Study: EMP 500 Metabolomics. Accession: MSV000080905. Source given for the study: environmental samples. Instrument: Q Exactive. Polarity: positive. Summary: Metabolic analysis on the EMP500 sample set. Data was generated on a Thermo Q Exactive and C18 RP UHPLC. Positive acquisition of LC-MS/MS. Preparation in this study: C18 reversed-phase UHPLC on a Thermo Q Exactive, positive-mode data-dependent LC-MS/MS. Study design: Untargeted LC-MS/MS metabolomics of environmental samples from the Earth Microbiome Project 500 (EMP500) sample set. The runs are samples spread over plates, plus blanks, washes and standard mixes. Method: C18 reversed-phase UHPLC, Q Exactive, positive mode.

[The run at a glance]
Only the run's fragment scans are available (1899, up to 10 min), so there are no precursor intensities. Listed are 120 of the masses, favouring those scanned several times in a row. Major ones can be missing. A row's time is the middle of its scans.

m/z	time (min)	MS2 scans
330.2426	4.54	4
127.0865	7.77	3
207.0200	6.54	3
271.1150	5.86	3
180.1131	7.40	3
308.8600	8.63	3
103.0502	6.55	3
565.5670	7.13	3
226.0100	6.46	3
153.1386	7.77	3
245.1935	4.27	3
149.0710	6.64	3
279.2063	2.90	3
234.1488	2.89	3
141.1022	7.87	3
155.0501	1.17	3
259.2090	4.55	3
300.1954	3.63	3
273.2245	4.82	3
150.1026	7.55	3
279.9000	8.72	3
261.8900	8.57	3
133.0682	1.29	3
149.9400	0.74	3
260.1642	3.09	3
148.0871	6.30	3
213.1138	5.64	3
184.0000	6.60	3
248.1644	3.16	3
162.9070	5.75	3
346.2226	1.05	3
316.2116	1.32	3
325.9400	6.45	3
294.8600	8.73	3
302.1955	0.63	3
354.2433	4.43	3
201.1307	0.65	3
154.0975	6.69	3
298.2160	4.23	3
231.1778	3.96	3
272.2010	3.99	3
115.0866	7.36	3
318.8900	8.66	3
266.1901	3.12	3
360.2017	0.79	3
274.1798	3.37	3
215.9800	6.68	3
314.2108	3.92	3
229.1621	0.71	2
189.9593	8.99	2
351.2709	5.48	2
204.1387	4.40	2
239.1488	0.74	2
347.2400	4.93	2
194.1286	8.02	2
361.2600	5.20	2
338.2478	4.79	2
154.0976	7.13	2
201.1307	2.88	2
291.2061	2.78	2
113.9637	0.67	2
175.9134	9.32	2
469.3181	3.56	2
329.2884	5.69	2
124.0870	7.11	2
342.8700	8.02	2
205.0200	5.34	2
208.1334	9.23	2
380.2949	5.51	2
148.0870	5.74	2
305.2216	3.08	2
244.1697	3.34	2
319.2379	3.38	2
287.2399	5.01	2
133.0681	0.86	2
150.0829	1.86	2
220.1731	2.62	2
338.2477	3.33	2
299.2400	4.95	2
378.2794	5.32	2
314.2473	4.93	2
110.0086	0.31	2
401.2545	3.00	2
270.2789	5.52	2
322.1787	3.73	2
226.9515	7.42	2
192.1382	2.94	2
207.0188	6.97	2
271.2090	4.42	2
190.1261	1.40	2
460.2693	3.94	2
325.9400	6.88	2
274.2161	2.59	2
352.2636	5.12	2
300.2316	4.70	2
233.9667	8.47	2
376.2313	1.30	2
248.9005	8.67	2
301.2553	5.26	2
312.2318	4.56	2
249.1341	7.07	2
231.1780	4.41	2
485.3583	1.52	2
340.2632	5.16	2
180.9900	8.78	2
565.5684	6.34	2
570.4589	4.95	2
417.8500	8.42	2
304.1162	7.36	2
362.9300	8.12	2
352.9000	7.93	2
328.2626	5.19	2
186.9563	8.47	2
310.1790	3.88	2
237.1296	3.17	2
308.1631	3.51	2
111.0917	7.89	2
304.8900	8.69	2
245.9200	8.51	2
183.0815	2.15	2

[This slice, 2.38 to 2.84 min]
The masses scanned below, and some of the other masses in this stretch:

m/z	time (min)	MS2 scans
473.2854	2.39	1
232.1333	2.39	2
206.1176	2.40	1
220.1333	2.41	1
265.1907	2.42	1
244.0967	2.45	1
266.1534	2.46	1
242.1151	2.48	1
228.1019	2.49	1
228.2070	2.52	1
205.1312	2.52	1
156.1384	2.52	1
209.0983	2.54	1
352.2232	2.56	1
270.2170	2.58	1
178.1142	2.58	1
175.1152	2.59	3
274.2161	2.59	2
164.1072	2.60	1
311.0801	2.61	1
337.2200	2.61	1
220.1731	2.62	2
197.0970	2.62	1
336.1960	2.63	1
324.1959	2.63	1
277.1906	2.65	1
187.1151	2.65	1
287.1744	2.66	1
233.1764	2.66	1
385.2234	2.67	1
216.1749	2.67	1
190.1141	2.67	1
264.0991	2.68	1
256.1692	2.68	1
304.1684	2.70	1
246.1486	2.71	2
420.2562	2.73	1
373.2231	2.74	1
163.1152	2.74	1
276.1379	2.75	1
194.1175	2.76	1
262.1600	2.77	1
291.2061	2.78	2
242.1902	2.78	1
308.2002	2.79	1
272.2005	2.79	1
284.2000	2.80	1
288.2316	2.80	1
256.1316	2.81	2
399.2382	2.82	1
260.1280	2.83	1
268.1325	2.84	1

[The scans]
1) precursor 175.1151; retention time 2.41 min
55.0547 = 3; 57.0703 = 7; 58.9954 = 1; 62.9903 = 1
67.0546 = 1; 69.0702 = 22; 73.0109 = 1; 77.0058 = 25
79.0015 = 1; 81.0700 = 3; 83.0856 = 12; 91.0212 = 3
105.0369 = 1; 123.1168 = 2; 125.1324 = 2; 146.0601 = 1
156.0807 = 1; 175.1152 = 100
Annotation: Ion C9H19OS+, likely [M+H]+ of C9H18OS; structure open.
Assigned peaks: 55.0547 = C4H7+; 57.0703 = C4H9+; 58.9954 = C2H3S+; 62.9903 = CH3OS+; 69.0702 = C5H9+; 77.0058 = C2H5OS+ (C7H14 lost); 81.0700 = C6H9+; 83.0856 = C6H11+ (C3H8OS lost); 91.0212 = C3H7OS+ (C6H12 lost); 123.1168 = C9H15+; 125.1324 = C9H17+ (H2OS lost); 175.1152 = precursor

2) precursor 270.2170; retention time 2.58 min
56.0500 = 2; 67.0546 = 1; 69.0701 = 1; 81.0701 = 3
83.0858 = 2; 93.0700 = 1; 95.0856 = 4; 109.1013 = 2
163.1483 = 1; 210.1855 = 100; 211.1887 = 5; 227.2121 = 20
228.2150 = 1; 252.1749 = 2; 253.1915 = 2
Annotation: Ion C14H28N3O2+, likely [M+H]+ of C14H27N3O2; structure open.
Assigned peaks: 95.0856 = C7H11+; 210.1855 = C13H24NO+ (CH4N2O lost); 227.2121 = C13H27N2O+ (HNCO lost)

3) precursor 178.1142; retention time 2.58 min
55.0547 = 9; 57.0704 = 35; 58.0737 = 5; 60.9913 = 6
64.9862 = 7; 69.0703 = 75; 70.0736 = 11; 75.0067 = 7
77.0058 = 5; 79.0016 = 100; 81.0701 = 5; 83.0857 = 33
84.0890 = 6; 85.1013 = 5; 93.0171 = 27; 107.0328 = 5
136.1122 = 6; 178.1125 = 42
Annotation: Unknown.

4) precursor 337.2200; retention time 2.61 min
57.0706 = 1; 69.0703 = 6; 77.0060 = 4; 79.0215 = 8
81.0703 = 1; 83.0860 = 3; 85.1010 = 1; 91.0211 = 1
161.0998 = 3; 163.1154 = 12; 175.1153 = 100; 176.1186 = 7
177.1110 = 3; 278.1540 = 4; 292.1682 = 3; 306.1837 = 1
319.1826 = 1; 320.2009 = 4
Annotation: Tentative formulas, best first: C20H33O2S+ 0.67. If C20H33O2S+: assigned product ions: 175.1153 C9H19OS+, 163.1154 C8H19OS+, 79.0215 C2H7OS+, 77.0060 C2H5OS+, 69.0703 C5H9+.

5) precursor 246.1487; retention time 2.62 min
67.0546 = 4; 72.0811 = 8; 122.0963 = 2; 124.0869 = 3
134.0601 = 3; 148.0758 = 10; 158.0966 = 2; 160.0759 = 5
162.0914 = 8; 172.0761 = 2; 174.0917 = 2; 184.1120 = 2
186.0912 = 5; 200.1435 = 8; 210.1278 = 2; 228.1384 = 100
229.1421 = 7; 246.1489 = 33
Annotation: Ion C15H20NO2+, likely [M+H]+ of C15H19NO2; structure open.
Assigned peaks: 67.0546 = C5H7+; 72.0811 = C4H10N+; 148.0758 = C9H10NO+ (C6H10O lost); 160.0759 = C10H10NO+ (C5H10O lost); 162.0914 = C10H12NO+ (C5H8O lost); 186.0912 = C12H12NO+ (C3H8O lost); 200.1435 = C14H18N+ (CH2O2 lost); 228.1384 = C15H18NO+ (H2O lost); 246.1489 = precursor

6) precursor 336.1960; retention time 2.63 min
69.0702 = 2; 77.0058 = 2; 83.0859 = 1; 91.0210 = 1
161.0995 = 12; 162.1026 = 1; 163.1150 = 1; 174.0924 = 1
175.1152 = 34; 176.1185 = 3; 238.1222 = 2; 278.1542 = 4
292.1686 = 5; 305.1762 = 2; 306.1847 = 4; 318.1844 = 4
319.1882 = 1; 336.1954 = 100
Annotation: Neutral losses: H2O to 318.1844, CH2O to 306.1847. By mass alone: 69.0702 C5H9+.

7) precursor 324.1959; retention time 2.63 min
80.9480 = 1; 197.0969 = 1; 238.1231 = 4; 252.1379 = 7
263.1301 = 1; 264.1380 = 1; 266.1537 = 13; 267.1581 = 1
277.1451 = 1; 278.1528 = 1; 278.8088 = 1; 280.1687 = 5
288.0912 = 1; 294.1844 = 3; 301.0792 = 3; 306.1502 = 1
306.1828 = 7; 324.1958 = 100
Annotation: Ion formula probably C21H26NO2+.
Assigned peaks: 197.0969 = C14H13O+; 238.1231 = C16H16NO+ (C5H10O lost); 252.1379 = C17H18NO+ (C4H8O lost); 264.1380 = C18H18NO+ (C3H8O lost); 266.1537 = C18H20NO+ (C3H6O lost); 278.1528 = C19H20NO+ (C2H6O lost); 280.1687 = C19H22NO+ (C2H4O lost); 294.1844 = C20H24NO+ (CH2O lost); 324.1958 = precursor

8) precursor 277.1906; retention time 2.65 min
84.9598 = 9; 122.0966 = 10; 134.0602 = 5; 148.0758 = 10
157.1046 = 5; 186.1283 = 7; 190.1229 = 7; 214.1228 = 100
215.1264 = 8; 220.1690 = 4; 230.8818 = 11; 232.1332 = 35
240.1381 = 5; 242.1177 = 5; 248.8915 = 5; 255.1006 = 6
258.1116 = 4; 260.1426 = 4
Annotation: Neutral losses: C2H7N to 232.1332. By mass alone: 122.0966 C8H12N+. Tentative formulas, best first: C16H25N2O2+ 0.19.

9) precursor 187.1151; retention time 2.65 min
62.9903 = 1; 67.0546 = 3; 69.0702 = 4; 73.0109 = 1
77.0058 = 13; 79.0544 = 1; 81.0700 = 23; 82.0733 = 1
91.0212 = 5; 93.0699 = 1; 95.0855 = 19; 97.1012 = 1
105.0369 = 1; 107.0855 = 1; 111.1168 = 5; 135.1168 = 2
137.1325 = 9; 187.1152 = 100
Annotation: Composition C10H19OS+; not identified further.
Assigned peaks: 62.9903 = CH3OS+; 67.0546 = C5H7+; 69.0702 = C5H9+; 73.0109 = C3H5S+; 77.0058 = C2H5OS+; 79.0544 = C6H7+; 81.0700 = C6H9+; 91.0212 = C3H7OS+ (C7H12 lost); 93.0699 = C7H9+; 95.0855 = C7H11+ (C3H8OS lost); 105.0369 = C4H9OS+ (C6H10 lost); 107.0855 = C8H11+; 111.1168 = C8H15+ (C2H4OS lost); 135.1168 = C10H15+; 137.1325 = C10H17+ (H2OS lost); 187.1152 = precursor

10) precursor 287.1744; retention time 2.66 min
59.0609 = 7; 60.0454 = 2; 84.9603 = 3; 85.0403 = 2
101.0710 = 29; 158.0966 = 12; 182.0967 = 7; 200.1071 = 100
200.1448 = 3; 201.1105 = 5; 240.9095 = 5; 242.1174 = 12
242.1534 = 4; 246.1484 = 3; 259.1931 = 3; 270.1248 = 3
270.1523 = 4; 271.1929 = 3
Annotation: Composition C17H23N2O2+; not identified further.
Assigned peaks: 59.0609 = C2H7N2+; 101.0710 = C4H9N2O+; 158.0966 = C11H12N+; 182.0967 = C13H12N+; 200.1071 = C13H14NO+ (C4H9NO lost); 242.1174 = C15H16NO2+ (C2H7N lost)

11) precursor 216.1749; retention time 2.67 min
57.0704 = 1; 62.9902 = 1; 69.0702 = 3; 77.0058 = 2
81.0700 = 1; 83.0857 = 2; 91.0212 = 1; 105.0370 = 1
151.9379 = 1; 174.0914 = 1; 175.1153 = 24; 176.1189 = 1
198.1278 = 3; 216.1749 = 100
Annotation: Ion formula probably C15H22N+.

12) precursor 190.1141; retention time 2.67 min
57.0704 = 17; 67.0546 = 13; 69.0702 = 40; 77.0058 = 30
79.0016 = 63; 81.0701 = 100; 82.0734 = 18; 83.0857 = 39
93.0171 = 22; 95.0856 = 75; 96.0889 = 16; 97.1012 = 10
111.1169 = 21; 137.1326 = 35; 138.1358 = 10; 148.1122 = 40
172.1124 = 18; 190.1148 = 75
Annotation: By mass alone: 111.1169 C8H15+.

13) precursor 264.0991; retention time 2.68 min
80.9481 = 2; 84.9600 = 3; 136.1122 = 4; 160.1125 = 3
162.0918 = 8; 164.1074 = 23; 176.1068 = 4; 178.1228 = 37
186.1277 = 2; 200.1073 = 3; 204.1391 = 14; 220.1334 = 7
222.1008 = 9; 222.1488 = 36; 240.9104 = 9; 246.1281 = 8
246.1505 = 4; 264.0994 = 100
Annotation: By mass alone: 160.1125 C11H14N+, 136.1122 C9H14N+.

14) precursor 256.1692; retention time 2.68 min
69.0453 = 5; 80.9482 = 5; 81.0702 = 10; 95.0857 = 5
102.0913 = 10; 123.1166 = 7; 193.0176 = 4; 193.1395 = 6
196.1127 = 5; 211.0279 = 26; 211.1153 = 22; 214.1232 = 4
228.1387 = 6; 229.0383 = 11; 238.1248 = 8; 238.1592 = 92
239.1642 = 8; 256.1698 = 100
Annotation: Ion formula probably C17H22NO+.
Assigned peaks: 81.0702 = C6H9+; 95.0857 = C7H11+; 102.0913 = C5H12NO+; 123.1166 = C9H15+; 196.1127 = C14H14N+ (C3H8O lost); 214.1232 = C14H16NO+ (C3H6 lost); 228.1387 = C15H18NO+ (C2H4 lost); 238.1592 = C17H20N+ (H2O lost); 256.1698 = precursor

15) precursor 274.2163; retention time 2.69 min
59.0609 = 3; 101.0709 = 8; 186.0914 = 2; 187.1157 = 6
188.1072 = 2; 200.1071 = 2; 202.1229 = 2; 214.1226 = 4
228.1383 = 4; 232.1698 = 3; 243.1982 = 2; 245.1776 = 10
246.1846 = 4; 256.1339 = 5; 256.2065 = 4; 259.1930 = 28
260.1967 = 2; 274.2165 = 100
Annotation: Neutral losses: H2O to 256.2065, C2H4 to 246.1846, C3H6 to 232.1698. By mass alone: 59.0609 C2H7N2+.

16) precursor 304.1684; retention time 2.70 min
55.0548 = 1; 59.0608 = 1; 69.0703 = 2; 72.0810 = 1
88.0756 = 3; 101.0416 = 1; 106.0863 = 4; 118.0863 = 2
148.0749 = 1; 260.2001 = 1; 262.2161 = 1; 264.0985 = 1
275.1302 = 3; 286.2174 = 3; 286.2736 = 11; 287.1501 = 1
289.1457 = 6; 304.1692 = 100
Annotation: Ion formula probably C21H22NO+. This scan alone may not settle the call.

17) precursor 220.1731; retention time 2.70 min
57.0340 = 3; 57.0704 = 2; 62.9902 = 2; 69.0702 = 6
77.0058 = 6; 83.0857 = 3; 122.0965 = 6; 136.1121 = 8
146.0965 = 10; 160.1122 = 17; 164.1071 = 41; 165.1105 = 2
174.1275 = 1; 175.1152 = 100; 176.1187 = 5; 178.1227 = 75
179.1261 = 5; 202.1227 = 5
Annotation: Ion formula probably C11H26NOS+. Another ion of the same compound would help confirm this. Some main peaks are unassigned, so the spectrum may be mixed.

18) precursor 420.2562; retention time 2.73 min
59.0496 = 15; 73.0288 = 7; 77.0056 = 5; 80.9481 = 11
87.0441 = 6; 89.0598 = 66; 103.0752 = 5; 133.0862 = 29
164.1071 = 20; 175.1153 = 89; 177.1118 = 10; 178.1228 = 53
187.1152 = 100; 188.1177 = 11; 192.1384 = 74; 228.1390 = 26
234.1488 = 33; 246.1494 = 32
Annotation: By mass alone: 89.0598 C4H9O2+, 87.0441 C4H7O2+, 73.0288 C3H5O2+, 59.0496 C3H7O+. Commonly read as 89.0598 (polyethylene glycol unit), though other structures fit.

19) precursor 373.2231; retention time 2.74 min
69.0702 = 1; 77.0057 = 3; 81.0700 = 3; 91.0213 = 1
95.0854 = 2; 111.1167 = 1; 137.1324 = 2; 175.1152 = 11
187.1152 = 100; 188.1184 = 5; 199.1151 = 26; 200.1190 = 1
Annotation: Possibly a dimer of the ion at 187.1152. Tentative formulas, best first: C20H37O2S2+ 0.22.

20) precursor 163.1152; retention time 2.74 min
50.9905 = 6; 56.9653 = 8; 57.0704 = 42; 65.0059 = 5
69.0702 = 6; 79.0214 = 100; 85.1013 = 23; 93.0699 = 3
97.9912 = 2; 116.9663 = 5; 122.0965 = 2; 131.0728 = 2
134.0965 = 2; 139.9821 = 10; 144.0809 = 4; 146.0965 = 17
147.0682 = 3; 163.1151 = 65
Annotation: Ion C8H19OS+, likely [M+H]+ of C8H18OS; structure open.
Assigned peaks: 50.9905 = H3OS+; 57.0704 = C4H9+; 65.0059 = CH5OS+ (C7H14 lost); 69.0702 = C5H9+; 79.0214 = C2H7OS+ (C6H12 lost); 85.1013 = C6H13+ (C2H6OS lost); 163.1151 = precursor

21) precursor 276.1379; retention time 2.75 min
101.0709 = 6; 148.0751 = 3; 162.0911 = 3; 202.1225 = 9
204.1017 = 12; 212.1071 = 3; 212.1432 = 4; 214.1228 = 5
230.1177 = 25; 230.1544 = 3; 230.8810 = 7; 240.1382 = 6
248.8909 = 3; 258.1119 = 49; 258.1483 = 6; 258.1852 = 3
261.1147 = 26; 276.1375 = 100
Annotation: By mass alone: 101.0709 C4H9N2O+.

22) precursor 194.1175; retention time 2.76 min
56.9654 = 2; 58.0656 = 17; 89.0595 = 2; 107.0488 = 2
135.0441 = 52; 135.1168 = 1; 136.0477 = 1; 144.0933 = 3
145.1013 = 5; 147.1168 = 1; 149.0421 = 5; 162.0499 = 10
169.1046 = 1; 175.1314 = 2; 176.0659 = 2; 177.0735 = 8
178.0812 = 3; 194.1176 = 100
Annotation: Ion C11H16NO2+, likely [M]+ of C11H16NO2; structure open.
Structure candidates for C11H16NO2 [M]+, most likely first: (4-carboxyphenyl)methyl-trimethylazanium, C[N+](C)(C)Cc1ccc(C(=O)O)cc1 (0.57); (3-carboxyphenyl)methyl-trimethylazanium, C[N+](C)(C)Cc1cccc(C(=O)O)c1 (0.06); something else (0.37)
Assigned peaks: 58.0656 = C3H8N+; 107.0488 = C7H7O+ (C4H9NO lost); 135.0441 = C8H7O2+ (C3H9N lost); 194.1176 = precursor

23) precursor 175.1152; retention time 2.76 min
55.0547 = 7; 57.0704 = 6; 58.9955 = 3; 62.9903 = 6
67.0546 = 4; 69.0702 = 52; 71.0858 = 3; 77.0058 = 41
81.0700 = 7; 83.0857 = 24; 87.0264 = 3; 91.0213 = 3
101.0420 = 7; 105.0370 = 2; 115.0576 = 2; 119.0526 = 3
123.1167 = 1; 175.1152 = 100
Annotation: Ion C9H19OS+, likely [M+H]+ of C9H18OS; structure open.
Assigned peaks: 55.0547 = C4H7+; 57.0704 = C4H9+; 58.9955 = C2H3S+; 62.9903 = CH3OS+; 67.0546 = C5H7+; 69.0702 = C5H9+; 71.0858 = C5H11+; 77.0058 = C2H5OS+ (C7H14 lost); 81.0700 = C6H9+; 83.0857 = C6H11+ (C3H8OS lost); 87.0264 = C4H7S+ (C5H12O lost); 91.0213 = C3H7OS+ (C6H12 lost); 101.0420 = C5H9S+ (C4H10O lost); 115.0576 = C6H11S+ (C3H8O lost); 119.0526 = C5H11OS+ (C4H8 lost); 175.1152 = precursor

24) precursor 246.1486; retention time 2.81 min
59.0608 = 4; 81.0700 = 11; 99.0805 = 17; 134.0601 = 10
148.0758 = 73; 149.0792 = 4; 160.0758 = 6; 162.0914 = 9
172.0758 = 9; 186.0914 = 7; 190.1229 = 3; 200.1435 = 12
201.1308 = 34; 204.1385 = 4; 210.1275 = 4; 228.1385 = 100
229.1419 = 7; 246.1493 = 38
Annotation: Composition C15H20NO2+; not identified further.
Assigned peaks: 81.0700 = C6H9+; 99.0805 = C6H11O+; 134.0601 = C8H8NO+; 148.0758 = C9H10NO+ (C6H10O lost); 160.0758 = C10H10NO+ (C5H10O lost); 162.0914 = C10H12NO+ (C5H8O lost); 172.0758 = C11H10NO+ (C4H10O lost); 186.0914 = C12H12NO+ (C3H8O lost); 200.1435 = C14H18N+ (CH2O2 lost); 210.1275 = C15H16N+ (2 H2O lost); 228.1385 = C15H18NO+ (H2O lost); 246.1493 = precursor

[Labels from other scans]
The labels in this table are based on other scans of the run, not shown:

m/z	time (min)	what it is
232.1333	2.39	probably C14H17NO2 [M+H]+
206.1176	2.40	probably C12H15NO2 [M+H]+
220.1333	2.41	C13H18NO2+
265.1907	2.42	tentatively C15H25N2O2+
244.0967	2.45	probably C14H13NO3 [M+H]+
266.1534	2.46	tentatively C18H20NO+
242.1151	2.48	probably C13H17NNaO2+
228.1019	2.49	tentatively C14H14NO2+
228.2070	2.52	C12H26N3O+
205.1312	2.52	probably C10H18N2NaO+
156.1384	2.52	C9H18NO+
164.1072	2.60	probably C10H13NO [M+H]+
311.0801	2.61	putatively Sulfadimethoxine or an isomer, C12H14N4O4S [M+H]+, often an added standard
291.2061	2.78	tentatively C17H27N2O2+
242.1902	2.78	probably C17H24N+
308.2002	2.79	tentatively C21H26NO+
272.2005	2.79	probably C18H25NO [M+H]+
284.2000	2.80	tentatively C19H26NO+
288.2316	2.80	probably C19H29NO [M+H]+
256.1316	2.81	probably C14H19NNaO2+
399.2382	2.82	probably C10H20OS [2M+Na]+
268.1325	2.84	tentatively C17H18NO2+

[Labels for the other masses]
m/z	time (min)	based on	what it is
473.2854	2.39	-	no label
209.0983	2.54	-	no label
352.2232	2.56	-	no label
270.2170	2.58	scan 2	probably C14H27N3O2 [M+H]+
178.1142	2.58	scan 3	no label
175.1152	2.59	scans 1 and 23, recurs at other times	probably C9H18OS [M+H]+ (perhaps background, or a peak's tail)
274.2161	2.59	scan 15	no label
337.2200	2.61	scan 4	no label
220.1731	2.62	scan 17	tentatively C11H26NOS+ (the spectrum may be mixed)
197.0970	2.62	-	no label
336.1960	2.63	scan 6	no label
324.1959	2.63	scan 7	tentatively C21H26NO2+
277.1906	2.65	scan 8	no label
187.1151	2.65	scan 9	C10H19OS+
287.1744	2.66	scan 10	C17H23N2O2+
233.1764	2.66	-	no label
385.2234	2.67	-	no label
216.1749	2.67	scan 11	tentatively C15H22N+
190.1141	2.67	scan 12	no label
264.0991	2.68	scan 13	no label
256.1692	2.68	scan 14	tentatively C17H22NO+
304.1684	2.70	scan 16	tentatively C21H22NO+
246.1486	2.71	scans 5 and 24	probably C15H19NO2 [M+H]+
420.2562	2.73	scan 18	no label
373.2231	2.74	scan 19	no label
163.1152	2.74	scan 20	probably C8H18OS [M+H]+
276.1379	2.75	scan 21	no label
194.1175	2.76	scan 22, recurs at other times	probably C11H16NO2 [M]+ (perhaps background, or a peak's tail)
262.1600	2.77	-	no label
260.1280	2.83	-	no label